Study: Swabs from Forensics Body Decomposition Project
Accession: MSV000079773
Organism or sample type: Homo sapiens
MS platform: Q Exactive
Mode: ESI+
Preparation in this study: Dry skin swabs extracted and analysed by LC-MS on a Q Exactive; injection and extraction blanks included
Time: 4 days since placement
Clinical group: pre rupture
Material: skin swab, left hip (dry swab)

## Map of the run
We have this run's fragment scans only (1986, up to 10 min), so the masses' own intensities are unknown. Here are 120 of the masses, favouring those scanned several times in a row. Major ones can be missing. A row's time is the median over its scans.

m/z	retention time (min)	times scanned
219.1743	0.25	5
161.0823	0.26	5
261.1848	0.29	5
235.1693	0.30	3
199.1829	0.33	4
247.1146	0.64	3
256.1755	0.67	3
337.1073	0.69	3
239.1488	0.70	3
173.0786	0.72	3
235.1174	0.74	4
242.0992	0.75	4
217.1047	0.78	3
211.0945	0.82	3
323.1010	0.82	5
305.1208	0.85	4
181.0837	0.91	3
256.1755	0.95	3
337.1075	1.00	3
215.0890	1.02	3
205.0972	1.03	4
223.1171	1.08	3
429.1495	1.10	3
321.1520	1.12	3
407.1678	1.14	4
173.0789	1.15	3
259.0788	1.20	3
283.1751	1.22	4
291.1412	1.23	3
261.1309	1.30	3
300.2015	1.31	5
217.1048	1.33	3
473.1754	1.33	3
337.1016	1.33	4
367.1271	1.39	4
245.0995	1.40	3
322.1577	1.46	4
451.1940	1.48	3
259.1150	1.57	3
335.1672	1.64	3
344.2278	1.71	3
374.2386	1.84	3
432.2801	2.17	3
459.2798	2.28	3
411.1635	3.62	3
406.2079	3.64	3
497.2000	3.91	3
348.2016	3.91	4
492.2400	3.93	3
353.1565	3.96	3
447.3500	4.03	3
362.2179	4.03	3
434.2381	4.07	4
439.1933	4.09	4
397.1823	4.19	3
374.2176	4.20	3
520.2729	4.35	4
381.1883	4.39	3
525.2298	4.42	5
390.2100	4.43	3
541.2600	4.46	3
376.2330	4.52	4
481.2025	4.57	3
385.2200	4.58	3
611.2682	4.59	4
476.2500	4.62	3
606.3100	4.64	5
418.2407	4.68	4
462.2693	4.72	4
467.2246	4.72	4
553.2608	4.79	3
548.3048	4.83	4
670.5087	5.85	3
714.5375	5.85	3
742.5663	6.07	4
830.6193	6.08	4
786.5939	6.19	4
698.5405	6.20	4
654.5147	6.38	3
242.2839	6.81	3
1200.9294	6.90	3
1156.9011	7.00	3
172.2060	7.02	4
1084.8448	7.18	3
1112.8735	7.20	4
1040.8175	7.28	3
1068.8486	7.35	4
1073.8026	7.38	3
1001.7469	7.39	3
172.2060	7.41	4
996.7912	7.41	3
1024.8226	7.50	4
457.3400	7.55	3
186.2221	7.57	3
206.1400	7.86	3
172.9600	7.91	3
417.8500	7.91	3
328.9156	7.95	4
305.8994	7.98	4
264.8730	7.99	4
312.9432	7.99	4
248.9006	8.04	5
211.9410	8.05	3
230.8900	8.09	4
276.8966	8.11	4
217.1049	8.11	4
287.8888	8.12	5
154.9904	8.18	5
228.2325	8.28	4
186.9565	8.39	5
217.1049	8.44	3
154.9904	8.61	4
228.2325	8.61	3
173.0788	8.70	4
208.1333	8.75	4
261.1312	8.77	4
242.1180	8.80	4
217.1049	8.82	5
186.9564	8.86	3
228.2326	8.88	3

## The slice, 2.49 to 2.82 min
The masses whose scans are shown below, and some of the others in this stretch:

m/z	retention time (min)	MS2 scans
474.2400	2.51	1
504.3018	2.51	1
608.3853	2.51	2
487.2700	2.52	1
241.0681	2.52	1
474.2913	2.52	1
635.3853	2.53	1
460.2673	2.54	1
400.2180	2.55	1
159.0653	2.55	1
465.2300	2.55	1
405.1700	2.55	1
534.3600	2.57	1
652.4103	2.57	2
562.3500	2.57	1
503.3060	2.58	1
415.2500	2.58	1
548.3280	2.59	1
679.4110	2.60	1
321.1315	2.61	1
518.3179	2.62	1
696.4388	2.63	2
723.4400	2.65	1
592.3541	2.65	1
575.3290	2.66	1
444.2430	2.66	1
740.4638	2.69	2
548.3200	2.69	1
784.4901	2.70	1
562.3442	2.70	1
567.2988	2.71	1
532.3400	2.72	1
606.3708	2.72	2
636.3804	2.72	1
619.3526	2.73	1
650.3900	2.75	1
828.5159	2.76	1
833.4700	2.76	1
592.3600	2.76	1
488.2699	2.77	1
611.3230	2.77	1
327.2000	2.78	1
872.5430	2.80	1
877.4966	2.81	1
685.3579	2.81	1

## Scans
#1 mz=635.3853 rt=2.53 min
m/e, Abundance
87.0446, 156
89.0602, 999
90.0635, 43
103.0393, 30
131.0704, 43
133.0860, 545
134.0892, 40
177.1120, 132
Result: [M+H]+ of C28H58O15, probably HO-PEG14-OH, OCCOCCOCCOCCOCCOCCOCCOCCOCCOCCOCCOCCOCCOCCO. Confidence 0.83.
Peak formulas, by exact mass: 87.0446 = C4H7O2+; 89.0602 = C4H9O2+ from *CCOCCO; 131.0704 = C6H11O3+
Ranked candidates for C28H58O15 [M+H]+: HO-PEG14-OH, OCCOCCOCCOCCOCCOCCOCCOCCOCCOCCOCCOCCOCCOCCO: 0.83; something else: 0.17

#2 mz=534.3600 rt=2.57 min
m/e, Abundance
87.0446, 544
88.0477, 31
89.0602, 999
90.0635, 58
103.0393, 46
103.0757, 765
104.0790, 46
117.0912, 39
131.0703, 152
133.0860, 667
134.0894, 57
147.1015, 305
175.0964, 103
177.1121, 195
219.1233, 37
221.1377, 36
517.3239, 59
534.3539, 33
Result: By mass alone: 103.0757 C5H11O2+, 89.0602 C4H9O2+, 87.0446 C4H7O2+.

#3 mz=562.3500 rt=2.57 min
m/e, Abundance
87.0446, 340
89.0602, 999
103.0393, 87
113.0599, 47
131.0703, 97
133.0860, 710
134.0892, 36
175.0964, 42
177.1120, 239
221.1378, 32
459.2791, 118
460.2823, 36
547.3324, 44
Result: By mass alone: 103.0393 C4H7O3+, 89.0602 C4H9O2+, 87.0446 C4H7O2+.

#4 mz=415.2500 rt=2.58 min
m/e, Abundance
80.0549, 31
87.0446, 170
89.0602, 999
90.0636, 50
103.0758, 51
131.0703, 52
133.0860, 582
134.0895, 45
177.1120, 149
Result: By mass alone: 103.0758 C5H11O2+, 89.0602 C4H9O2+, 87.0446 C4H7O2+.

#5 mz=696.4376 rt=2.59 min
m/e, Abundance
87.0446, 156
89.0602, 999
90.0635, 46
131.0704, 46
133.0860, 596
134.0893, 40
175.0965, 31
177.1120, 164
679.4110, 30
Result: [M+NH4]+ of C30H62O16, probably HO-PEG15-OH, OCCOCCOCCOCCOCCOCCOCCOCCOCCOCCOCCOCCOCCOCCOCCO. Confidence 0.89. Likely class: Organooxygen compounds.
Peak formulas, by exact mass: 87.0446 = C4H7O2+; 89.0602 = C4H9O2+ from *CCOCCO; 131.0704 = C6H11O3+
Ranked candidates for C30H62O16 [M+NH4]+: HO-PEG15-OH, OCCOCCOCCOCCOCCOCCOCCOCCOCCOCCOCCOCCOCCOCCOCCO: 0.89; something else: 0.11

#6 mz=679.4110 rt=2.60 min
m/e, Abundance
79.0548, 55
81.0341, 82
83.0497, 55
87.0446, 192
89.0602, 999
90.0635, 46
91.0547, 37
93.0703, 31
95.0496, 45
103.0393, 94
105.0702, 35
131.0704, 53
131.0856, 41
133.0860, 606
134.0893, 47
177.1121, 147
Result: Comes out with scan 5, and together they fit one molecule, C30H62O16, as [M+NH4]+ there and [M+H]+ here. [M+H]+ of C30H62O16, probably HO-PEG15-OH, OCCOCCOCCOCCOCCOCCOCCOCCOCCOCCOCCOCCOCCOCCOCCO. Confidence 0.83. Likely class: Organooxygen compounds.
Peak formulas, by exact mass: 79.0548 = C6H7+; 81.0341 = C5H5O+; 83.0497 = C5H7O+; 87.0446 = C4H7O2+; 89.0602 = C4H9O2+ from *CCOCCO; 95.0496 = C6H7O+; 103.0393 = C4H7O3+; 131.0704 = C6H11O3+; 131.0856 = C10H11+
Ranked candidates for C30H62O16 [M+H]+: HO-PEG15-OH, OCCOCCOCCOCCOCCOCCOCCOCCOCCOCCOCCOCCOCCOCCOCCO: 0.83; something else: 0.17

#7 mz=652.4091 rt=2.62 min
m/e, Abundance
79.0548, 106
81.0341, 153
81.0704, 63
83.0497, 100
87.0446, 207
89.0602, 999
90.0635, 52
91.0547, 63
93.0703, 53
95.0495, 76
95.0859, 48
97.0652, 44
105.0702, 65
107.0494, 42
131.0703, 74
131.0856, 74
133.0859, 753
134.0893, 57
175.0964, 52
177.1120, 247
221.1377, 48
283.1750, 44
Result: Comes out with scan 1, and together they fit one molecule, C28H58O15, as [M+H]+ there and [M+NH4]+ here. [M+NH4]+ of C28H58O15, probably HO-PEG14-OH, OCCOCCOCCOCCOCCOCCOCCOCCOCCOCCOCCOCCOCCOCCO. Confidence 0.79. Likely class: Organooxygen compounds.
Peak formulas, by exact mass: 79.0548 = C6H7+; 81.0341 = C5H5O+; 81.0704 = C6H9+; 83.0497 = C5H7O+; 87.0446 = C4H7O2+; 89.0602 = C4H9O2+ from *CCOCCO; 91.0547 = C7H7+; 93.0703 = C7H9+; 95.0495 = C6H7O+; 95.0859 = C7H11+; 97.0652 = C6H9O+; 105.0702 = C8H9+; 107.0494 = C7H7O+; 131.0703 = C6H11O3+; 131.0856 = C10H11+; 175.0964 = C8H15O4+; 283.1750 = C12H27O7+ from *OCCOCCOCCOCCOCCOCCO
Ranked candidates for C28H58O15 [M+NH4]+: HO-PEG14-OH, OCCOCCOCCOCCOCCOCCOCCOCCOCCOCCOCCOCCOCCOCCO: 0.79; something else: 0.21

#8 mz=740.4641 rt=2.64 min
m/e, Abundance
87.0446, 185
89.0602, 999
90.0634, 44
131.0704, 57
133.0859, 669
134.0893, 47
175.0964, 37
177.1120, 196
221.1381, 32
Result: [M+NH4]+ of C32H66O17, probably HO-PEG16-OH, OCCOCCOCCOCCOCCOCCOCCOCCOCCOCCOCCOCCOCCOCCOCCOCCO. Confidence 0.84.
Peak formulas, by exact mass: 87.0446 = C4H7O2+; 89.0602 = C4H9O2+ from *CCOCCO; 131.0704 = C6H11O3+
Ranked candidates for C32H66O17 [M+NH4]+: HO-PEG16-OH, OCCOCCOCCOCCOCCOCCOCCOCCOCCOCCOCCOCCOCCOCCOCCOCCO: 0.84; something else: 0.16

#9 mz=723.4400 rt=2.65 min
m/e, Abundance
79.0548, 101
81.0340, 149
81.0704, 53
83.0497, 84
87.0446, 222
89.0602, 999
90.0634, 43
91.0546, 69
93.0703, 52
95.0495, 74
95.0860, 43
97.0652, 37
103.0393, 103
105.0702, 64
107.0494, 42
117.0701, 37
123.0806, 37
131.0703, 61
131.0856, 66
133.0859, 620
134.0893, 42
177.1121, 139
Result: Appears at about the same time as scan 8, and the two masses fit one molecule, C32H66O17, as [M+NH4]+ there and [M+H]+ here. [M+H]+ of C32H66O17; best candidate, uncertain: HO-PEG16-OH, OCCOCCOCCOCCOCCOCCOCCOCCOCCOCCOCCOCCOCCOCCOCCOCCO. This scan alone may not settle the call. Confidence 0.60.
Peak formulas, by exact mass: 79.0548 = C6H7+; 81.0340 = C5H5O+; 81.0704 = C6H9+; 83.0497 = C5H7O+; 87.0446 = C4H7O2+; 89.0602 = C4H9O2+; 91.0546 = C7H7+; 93.0703 = C7H9+; 95.0495 = C6H7O+; 95.0860 = C7H11+; 103.0393 = C4H7O3+; 105.0702 = C8H9+; 107.0494 = C7H7O+; 131.0703 = C6H11O3+; 131.0856 = C10H11+
Ranked candidates for C32H66O17 [M+H]+: HO-PEG16-OH, OCCOCCOCCOCCOCCOCCOCCOCCOCCOCCOCCOCCOCCOCCOCCOCCO: 0.60; something else: 0.40

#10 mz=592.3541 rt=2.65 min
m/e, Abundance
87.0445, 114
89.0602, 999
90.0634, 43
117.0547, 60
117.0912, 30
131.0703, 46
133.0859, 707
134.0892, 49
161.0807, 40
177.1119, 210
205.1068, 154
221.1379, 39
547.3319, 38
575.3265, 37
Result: Ion C25H54NO14+, likely [M+NH4]+ of C25H50O14; structure open. Confidence 0.85.
Peak formulas, by exact mass: 87.0445 = C4H7O2+; 89.0602 = C4H9O2+; 117.0547 = C5H9O3+; 131.0703 = C6H11O3+; 205.1068 = C9H17O5+
Ranked candidates for C25H50O14 [M+NH4]+: O=C(O)CCOCCOCCOCCOCCOCCOCCOCCOCCOCCOCCOCCO: 0.13; O=COCCOCCOCCOCCOCCOCCOCCOCCOCCOCCOCCOCCO (in silico): 0.12; COC(=O)COCCOCCOCCOCCOCCOCCOCCOCCOCCOCCOCCO: 0.09; something else: 0.66

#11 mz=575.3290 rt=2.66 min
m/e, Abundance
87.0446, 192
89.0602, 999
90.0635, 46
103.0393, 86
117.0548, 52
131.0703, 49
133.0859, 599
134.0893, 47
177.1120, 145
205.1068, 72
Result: Elutes with scan 10, and together they fit one molecule, C25H50O14, as [M+NH4]+ there and [M+H]+ here. The ion is then C25H51O14+.
Peak formulas, by exact mass: 87.0446 = C4H7O2+; 89.0602 = C4H9O2+; 103.0393 = C4H7O3+; 117.0548 = C5H9O3+; 131.0703 = C6H11O3+; 205.1068 = C9H17O5+

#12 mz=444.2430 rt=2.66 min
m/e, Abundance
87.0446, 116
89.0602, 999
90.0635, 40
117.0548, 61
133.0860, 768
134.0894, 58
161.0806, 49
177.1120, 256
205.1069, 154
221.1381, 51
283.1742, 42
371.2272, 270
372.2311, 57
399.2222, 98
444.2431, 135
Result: Best ion formula, uncertain: C18H38NO11+. Confidence 0.56.
Peak formulas, by exact mass: 87.0446 = C4H7O2+; 89.0602 = C4H9O2+; 117.0548 = C5H9O3+; 161.0806 = C7H13O4+; 205.1069 = C9H17O5+; 221.1381 = C10H21O5+; 371.2272 = C16H35O9+ (C2H3NO2 lost); 399.2222 = C17H35O10+ (CH3NO lost); 444.2431 = precursor
Ranked candidates for C18H34O11 [M+NH4]+: O=C(O)CCOCCOCCOCCOCCOCCOCCOCCC(=O)O: 0.24; O=CC(=O)OCCOCCOCCOCCOCCOCCOCCOCCO (in silico): 0.04; something else: 0.72

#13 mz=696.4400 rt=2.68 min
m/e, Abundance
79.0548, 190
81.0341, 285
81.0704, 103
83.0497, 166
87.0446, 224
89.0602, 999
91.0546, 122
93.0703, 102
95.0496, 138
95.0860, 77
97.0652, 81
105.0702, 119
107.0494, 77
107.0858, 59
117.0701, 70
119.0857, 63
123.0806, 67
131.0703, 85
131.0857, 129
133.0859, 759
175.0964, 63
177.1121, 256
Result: [M+NH4]+ of C30H62O16; best candidate, uncertain: HO-PEG15-OH, OCCOCCOCCOCCOCCOCCOCCOCCOCCOCCOCCOCCOCCOCCOCCO. Confidence 0.57.
Peak formulas, by exact mass: 79.0548 = C6H7+; 81.0341 = C5H5O+; 81.0704 = C6H9+; 83.0497 = C5H7O+; 87.0446 = C4H7O2+; 89.0602 = C4H9O2+; 91.0546 = C7H7+; 93.0703 = C7H9+; 95.0496 = C6H7O+; 95.0860 = C7H11+; 97.0652 = C6H9O+; 105.0702 = C8H9+; 107.0494 = C7H7O+; 107.0858 = C8H11+; 117.0701 = C9H9+; 119.0857 = C9H11+; 123.0806 = C8H11O+; 131.0703 = C6H11O3+; 131.0857 = C10H11+; 175.0964 = C8H15O4+
Ranked candidates for C30H62O16 [M+NH4]+: HO-PEG15-OH, OCCOCCOCCOCCOCCOCCOCCOCCOCCOCCOCCOCCOCCOCCOCCO: 0.57; something else: 0.43

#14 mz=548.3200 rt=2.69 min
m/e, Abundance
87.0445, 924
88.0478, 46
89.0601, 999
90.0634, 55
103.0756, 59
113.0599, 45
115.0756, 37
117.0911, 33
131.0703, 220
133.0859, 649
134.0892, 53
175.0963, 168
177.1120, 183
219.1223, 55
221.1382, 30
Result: By mass alone: 103.0756 C5H11O2+, 89.0601 C4H9O2+, 87.0445 C4H7O2+. Tentative formulas, best first: C30H46NO8+ 0.20.

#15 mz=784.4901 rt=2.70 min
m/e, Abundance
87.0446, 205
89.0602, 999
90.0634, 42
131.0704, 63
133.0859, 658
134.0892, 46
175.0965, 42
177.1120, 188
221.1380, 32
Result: [M+NH4]+ of C34H70O18, probably HO-PEG17-OH, OCCOCCOCCOCCOCCOCCOCCOCCOCCOCCOCCOCCOCCOCCOCCOCCOCCO. Confidence 0.87. Likely class: Organooxygen compounds.
Peak formulas, by exact mass: 87.0446 = C4H7O2+; 89.0602 = C4H9O2+ from *CCOCCO; 131.0704 = C6H11O3+; 175.0965 = C8H15O4+
Ranked candidates for C34H70O18 [M+NH4]+: HO-PEG17-OH, OCCOCCOCCOCCOCCOCCOCCOCCOCCOCCOCCOCCOCCOCCOCCOCCOCCO: 0.87; something else: 0.13

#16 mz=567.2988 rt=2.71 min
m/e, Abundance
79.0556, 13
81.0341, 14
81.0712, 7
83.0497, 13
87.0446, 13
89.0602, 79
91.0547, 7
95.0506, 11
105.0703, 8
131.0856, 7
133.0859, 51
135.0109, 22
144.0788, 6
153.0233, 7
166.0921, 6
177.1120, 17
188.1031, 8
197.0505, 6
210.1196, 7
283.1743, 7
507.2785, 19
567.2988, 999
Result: Ion C24H48NaO13+, likely [M+Na]+ of C24H48O13; structure open. Another ion of the same compound would help confirm this. Confidence 0.73.
Peak formulas, by exact mass: 81.0341 = C5H5O+; 83.0497 = C5H7O+; 87.0446 = C4H7O2+; 89.0602 = C4H9O2+; 91.0547 = C7H7+; 105.0703 = C8H9+; 131.0856 = C10H11+; 507.2785 = C22H44NaO11+ (C2H4O2 lost); 567.2988 = precursor

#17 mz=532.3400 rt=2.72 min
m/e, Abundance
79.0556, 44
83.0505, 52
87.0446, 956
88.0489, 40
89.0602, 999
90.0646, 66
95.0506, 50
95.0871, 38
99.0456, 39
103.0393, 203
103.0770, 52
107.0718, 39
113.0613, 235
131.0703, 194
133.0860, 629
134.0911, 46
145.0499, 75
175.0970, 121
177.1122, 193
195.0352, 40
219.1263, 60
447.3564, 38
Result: Best ion formula, uncertain: C24H51O12+. The selected precursor is its M+1 isotope peak. Confidence 0.69.

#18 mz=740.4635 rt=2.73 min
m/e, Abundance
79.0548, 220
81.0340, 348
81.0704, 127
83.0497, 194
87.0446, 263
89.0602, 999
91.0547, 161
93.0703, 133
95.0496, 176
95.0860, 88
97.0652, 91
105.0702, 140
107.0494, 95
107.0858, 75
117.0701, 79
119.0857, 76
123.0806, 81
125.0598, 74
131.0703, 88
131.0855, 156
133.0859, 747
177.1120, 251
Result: [M+NH4]+ of C32H66O17; probably HO-PEG16-OH, OCCOCCOCCOCCOCCOCCOCCOCCOCCOCCOCCOCCOCCOCCOCCOCCO or a near isomer. Confidence 0.83. Likely class: Organooxygen compounds.
Peak formulas, by exact mass: 79.0548 = C6H7+; 81.0340 = C5H5O+; 81.0704 = C6H9+; 83.0497 = C5H7O+; 87.0446 = C4H7O2+; 89.0602 = C4H9O2+; 91.0547 = C7H7+; 93.0703 = C7H9+; 95.0496 = C6H7O+; 95.0860 = C7H11+; 97.0652 = C6H9O+; 105.0702 = C8H9+; 107.0494 = C7H7O+; 107.0858 = C8H11+; 117.0701 = C9H9+; 119.0857 = C9H11+; 123.0806 = C8H11O+; 125.0598 = C7H9O2+; 131.0703 = C6H11O3+; 131.0855 = C10H11+
Ranked candidates for C32H66O17 [M+NH4]+: HO-PEG16-OH, OCCOCCOCCOCCOCCOCCOCCOCCOCCOCCOCCOCCOCCOCCOCCOCCO: 0.27; something else: 0.73

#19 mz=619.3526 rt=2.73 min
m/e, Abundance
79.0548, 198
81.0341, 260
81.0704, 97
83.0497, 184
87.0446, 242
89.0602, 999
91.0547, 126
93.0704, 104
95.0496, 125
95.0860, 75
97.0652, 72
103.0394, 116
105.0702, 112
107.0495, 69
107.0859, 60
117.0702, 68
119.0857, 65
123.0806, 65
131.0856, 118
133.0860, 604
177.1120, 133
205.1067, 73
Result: Ion C27H55O15+, likely [M+H]+ of C27H54O15; structure open. Confidence 0.77.
Peak formulas, by exact mass: 79.0548 = C6H7+; 81.0341 = C5H5O+; 81.0704 = C6H9+; 83.0497 = C5H7O+; 87.0446 = C4H7O2+; 89.0602 = C4H9O2+; 91.0547 = C7H7+; 93.0704 = C7H9+; 95.0496 = C6H7O+; 95.0860 = C7H11+; 97.0652 = C6H9O+; 103.0394 = C4H7O3+; 105.0702 = C8H9+; 107.0495 = C7H7O+; 107.0859 = C8H11+; 117.0702 = C9H9+; 119.0857 = C9H11+; 123.0806 = C8H11O+; 131.0856 = C10H11+; 205.1067 = C9H17O5+
Ranked candidates for C27H54O15 [M+H]+: COC(=O)COCCOCCOCCOCCOCCOCCOCCOCCOCCOCCOCCOCCO: 0.12; something else: 0.88

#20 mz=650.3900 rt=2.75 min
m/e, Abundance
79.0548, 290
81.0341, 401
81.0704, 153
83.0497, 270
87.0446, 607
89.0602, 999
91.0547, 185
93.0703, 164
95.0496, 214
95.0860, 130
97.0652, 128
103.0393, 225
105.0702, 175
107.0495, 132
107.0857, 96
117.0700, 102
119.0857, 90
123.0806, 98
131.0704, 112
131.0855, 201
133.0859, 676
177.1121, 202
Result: Best ion formula, uncertain: C35H56NO10+. Confidence 0.56.
Peak formulas, by exact mass: 79.0548 = C6H7+; 81.0341 = C5H5O+; 81.0704 = C6H9+; 83.0497 = C5H7O+; 87.0446 = C4H7O2+; 91.0547 = C7H7+; 93.0703 = C7H9+; 95.0496 = C6H7O+; 95.0860 = C7H11+; 97.0652 = C6H9O+; 103.0393 = C4H7O3+; 105.0702 = C8H9+; 107.0495 = C7H7O+; 107.0857 = C8H11+; 117.0700 = C9H9+; 119.0857 = C9H11+; 123.0806 = C8H11O+; 131.0704 = C6H11O3+; 131.0855 = C10H11+

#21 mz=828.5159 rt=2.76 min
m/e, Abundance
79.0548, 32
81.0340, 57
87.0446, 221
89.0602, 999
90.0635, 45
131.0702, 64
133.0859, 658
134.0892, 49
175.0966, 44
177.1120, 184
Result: [M+NH4]+ of C36H74O19; best candidate, uncertain: OCCOCCOCCOCCOCCOCCOCCOCCOCCOCCOCCOCCOCCOCCOCCOCCOCCOCCO. Confidence 0.69. Likely class: Organooxygen compounds.
Peak formulas, by exact mass: 81.0340 = C5H5O+; 87.0446 = C4H7O2+; 89.0602 = C4H9O2+; 131.0702 = C6H11O3+; 175.0966 = C8H15O4+
Ranked candidates for C36H74O19 [M+NH4]+: OCCOCCOCCOCCOCCOCCOCCOCCOCCOCCOCCOCCOCCOCCOCCOCCOCCOCCO: 0.69; something else: 0.31

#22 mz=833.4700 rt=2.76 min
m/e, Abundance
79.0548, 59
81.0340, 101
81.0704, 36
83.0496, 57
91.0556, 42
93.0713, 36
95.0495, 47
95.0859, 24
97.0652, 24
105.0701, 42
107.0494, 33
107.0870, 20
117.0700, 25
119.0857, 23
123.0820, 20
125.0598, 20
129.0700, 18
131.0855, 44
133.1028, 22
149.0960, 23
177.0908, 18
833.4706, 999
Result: Appears at about the same time as scan 21, and together they fit one molecule, C36H74O19, as [M+NH4]+ there and [M+Na]+ here. [M+Na]+ of C36H74O19; best candidate, uncertain: OCCOCCOCCOCCOCCOCCOCCOCCOCCOCCOCCOCCOCCOCCOCCOCCOCCOCCO. Another ion of the same compound would help confirm this. Confidence 0.64.
Peak formulas, by exact mass: 79.0548 = C6H7+; 81.0340 = C5H5O+; 81.0704 = C6H9+; 83.0496 = C5H7O+; 95.0495 = C6H7O+; 95.0859 = C7H11+; 97.0652 = C6H9O+; 105.0701 = C8H9+; 107.0494 = C7H7O+; 117.0700 = C9H9+; 119.0857 = C9H11+; 125.0598 = C7H9O2+; 129.0700 = C10H9+; 131.0855 = C10H11+; 149.0960 = C10H13O+; 177.0908 = C11H13O2+; 833.4706 = precursor

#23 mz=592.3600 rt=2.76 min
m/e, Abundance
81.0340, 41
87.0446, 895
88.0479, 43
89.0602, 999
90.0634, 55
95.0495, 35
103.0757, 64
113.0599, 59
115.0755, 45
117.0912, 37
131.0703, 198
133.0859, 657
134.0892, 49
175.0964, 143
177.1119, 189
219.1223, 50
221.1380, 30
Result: By mass alone: 113.0599 C6H9O2+, 103.0757 C5H11O2+, 89.0602 C4H9O2+, 87.0446 C4H7O2+. Tentative formulas, best first: C29H55NO9P+ 0.29; C31H50N3O8+ 0.24.

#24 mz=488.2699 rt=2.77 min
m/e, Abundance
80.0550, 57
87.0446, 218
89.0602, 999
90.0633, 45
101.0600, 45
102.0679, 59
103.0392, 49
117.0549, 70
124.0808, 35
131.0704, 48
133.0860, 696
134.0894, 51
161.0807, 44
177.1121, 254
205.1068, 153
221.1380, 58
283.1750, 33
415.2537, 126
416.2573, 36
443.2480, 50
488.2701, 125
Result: Best ion formula, uncertain: C20H42NO12+. The call may need more than this one scan. Confidence 0.62.
Peak formulas, by exact mass: 87.0446 = C4H7O2+; 89.0602 = C4H9O2+; 101.0600 = C5H9O2+; 103.0392 = C4H7O3+; 117.0549 = C5H9O3+; 131.0704 = C6H11O3+; 161.0807 = C7H13O4+; 205.1068 = C9H17O5+; 221.1380 = C10H21O5+; 415.2537 = C18H39O10+ (C2H3NO2 lost); 443.2480 = C19H39O11+ (CH3NO lost); 488.2701 = precursor
Ranked candidates for C20H38O12 [M+NH4]+: COC(=O)COCCOCCOCCOCCOCCOCCOCCOCC(=O)OC: 0.16; O=C(O)CCOCCOCCOCCOCCOCCOCCOCCOCCC(=O)O: 0.13; something else: 0.71

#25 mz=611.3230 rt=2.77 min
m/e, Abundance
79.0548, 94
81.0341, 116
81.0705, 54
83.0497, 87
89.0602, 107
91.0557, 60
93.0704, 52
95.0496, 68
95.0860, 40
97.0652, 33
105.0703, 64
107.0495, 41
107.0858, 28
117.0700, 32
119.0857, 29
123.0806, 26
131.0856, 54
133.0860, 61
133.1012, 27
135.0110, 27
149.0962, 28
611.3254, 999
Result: Ion C26H52NaO14+, likely [M+Na]+ of C26H52O14; structure open. Another ion of the same compound would help confirm this. Confidence 0.88.
Peak formulas, by exact mass: 79.0548 = C6H7+; 81.0341 = C5H5O+; 81.0705 = C6H9+; 83.0497 = C5H7O+; 89.0602 = C4H9O2+; 93.0704 = C7H9+; 95.0496 = C6H7O+; 95.0860 = C7H11+; 97.0652 = C6H9O+; 105.0703 = C8H9+; 107.0495 = C7H7O+; 107.0858 = C8H11+; 117.0700 = C9H9+; 119.0857 = C9H11+; 123.0806 = C8H11O+; 131.0856 = C10H11+; 149.0962 = C10H13O+; 611.3254 = precursor

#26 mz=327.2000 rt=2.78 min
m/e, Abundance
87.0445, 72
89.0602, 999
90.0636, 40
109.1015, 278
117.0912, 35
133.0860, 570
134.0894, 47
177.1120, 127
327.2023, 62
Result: [M+H]+ of C14H30O8, probably heptaethylene glycol, OCCOCCOCCOCCOCCOCCOCCO. Confidence 0.81.
Peak formulas, by exact mass: 87.0445 = C4H7O2+; 89.0602 = C4H9O2+ from *CCOCCO; 109.1015 = C8H13+; 327.2023 = precursor
Ranked candidates for C14H30O8 [M+H]+: heptaethylene glycol, OCCOCCOCCOCCOCCOCCOCCO: 0.81; something else: 0.19

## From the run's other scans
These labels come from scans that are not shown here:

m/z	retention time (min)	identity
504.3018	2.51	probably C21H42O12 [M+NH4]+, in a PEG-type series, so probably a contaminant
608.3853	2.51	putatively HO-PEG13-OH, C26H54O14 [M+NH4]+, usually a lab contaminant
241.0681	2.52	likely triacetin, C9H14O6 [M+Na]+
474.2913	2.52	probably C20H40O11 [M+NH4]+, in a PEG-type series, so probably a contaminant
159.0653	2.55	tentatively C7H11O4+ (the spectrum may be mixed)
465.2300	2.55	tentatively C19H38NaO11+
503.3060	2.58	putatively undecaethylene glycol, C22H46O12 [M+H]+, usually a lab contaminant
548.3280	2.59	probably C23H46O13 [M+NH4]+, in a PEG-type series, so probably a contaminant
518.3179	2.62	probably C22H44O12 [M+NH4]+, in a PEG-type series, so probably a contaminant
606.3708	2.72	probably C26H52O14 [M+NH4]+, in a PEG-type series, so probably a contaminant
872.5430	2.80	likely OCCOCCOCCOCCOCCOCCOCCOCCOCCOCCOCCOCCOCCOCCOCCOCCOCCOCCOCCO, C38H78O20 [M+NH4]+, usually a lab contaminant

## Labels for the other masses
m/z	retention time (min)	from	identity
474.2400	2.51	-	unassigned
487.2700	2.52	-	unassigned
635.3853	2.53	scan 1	likely HO-PEG14-OH, C28H58O15 [M+H]+, usually a lab contaminant
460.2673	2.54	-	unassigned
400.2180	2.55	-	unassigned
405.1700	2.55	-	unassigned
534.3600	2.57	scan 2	unassigned
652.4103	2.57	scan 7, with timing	probably [M+NH4]+ of the molecule that gives 635.3853 (likely HO-PEG14-OH), usually a lab contaminant
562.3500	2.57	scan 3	unassigned
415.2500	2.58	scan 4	unassigned
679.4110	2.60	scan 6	likely HO-PEG15-OH, C30H62O16 [M+H]+, usually a lab contaminant
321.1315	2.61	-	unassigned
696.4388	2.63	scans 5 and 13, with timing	probably [M+NH4]+ of the molecule that gives 679.4110 (likely HO-PEG15-OH), usually a lab contaminant
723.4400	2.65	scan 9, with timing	probably [M+H]+ of the molecule that gives 740.4638 (likely HO-PEG16-OH), usually a lab contaminant
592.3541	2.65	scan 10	probably C25H50O14 [M+NH4]+, in a PEG-type series, so probably a contaminant
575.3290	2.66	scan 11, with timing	probably [M+H]+ of the molecule that gives 592.3541 (C25H50O14), in a PEG-type series, so probably a contaminant
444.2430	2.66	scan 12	tentatively C18H38NO11+
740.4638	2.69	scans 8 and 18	likely HO-PEG16-OH, C32H66O17 [M+NH4]+, usually a lab contaminant
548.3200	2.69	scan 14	unassigned
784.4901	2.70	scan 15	likely HO-PEG17-OH, C34H70O18 [M+NH4]+, usually a lab contaminant
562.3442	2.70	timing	probably [M+NH4]+ of the molecule that gives 567.2988 (C24H48O13)
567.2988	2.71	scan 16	probably C24H48O13 [M+Na]+
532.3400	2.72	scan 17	perhaps an isotope peak of C24H51O12+
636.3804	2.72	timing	probably [M+NH4]+ of the molecule that gives 619.3526 (C27H54O15)
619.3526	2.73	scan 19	probably C27H54O15 [M+H]+
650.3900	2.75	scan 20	tentatively C35H56NO10+
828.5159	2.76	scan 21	tentatively OCCOCCOCCOCCOCCOCCOCCOCCOCCOCCOCCOCCOCCOCCOCCOCCOCCOCCO, C36H74O19 [M+NH4]+, usually a lab contaminant
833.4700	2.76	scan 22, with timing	probably [M+Na]+ of the molecule that gives 828.5159 (C36H74O19), usually a lab contaminant
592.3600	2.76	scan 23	unassigned
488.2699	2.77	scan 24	tentatively C20H42NO12+
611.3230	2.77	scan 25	probably C26H52O14 [M+Na]+
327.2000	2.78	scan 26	likely heptaethylene glycol, C14H30O8 [M+H]+, usually a lab contaminant
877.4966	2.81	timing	probably [M+Na]+ of the molecule that gives 872.5430 (C38H78O20), usually a lab contaminant
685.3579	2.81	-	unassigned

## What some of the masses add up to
- At 2.53 min, 2 masses probably come from one molecule, likely HO-PEG14-OH (C28H58O15), usually a lab contaminant: 635.3853 [M+H]+ and 652.4103 [M+NH4]+.
- At 2.60 min, 2 masses probably come from one molecule, likely HO-PEG15-OH (C30H62O16), usually a lab contaminant: 679.4110 [M+H]+ and 696.4388 [M+NH4]+.
- At 2.65 min, 2 masses probably come from one molecule, C25H50O14, in a PEG-type series, so probably a contaminant: 592.3541 [M+NH4]+ and 575.3290 [M+H]+.
- At 2.69 min, 2 masses probably come from one molecule, likely HO-PEG16-OH (C32H66O17), usually a lab contaminant: 740.4638 [M+NH4]+ and 723.4400 [M+H]+.
- At 2.71 min, 2 masses probably come from one molecule, C24H48O13: 567.2988 [M+Na]+ and 562.3442 [M+NH4]+.
- At 2.73 min, 2 masses probably come from one molecule, C27H54O15: 619.3526 [M+H]+ and 636.3804 [M+NH4]+.
- At 2.76 min, 2 masses probably come from one molecule, tentatively OCCOCCOCCOCCOCCOCCOCCOCCOCCOCCOCCOCCOCCOCCOCCOCCOCCOCCO (C36H74O19), usually a lab contaminant: 828.5159 [M+NH4]+ and 833.4700 [M+Na]+.
- At 2.80 min, 2 masses probably come from one molecule, likely OCCOCCOCCOCCOCCOCCOCCOCCOCCOCCOCCOCCOCCOCCOCCOCCOCCOCCOCCO (C38H78O20), usually a lab contaminant: 872.5430 [M+NH4]+ and 877.4966 [M+Na]+.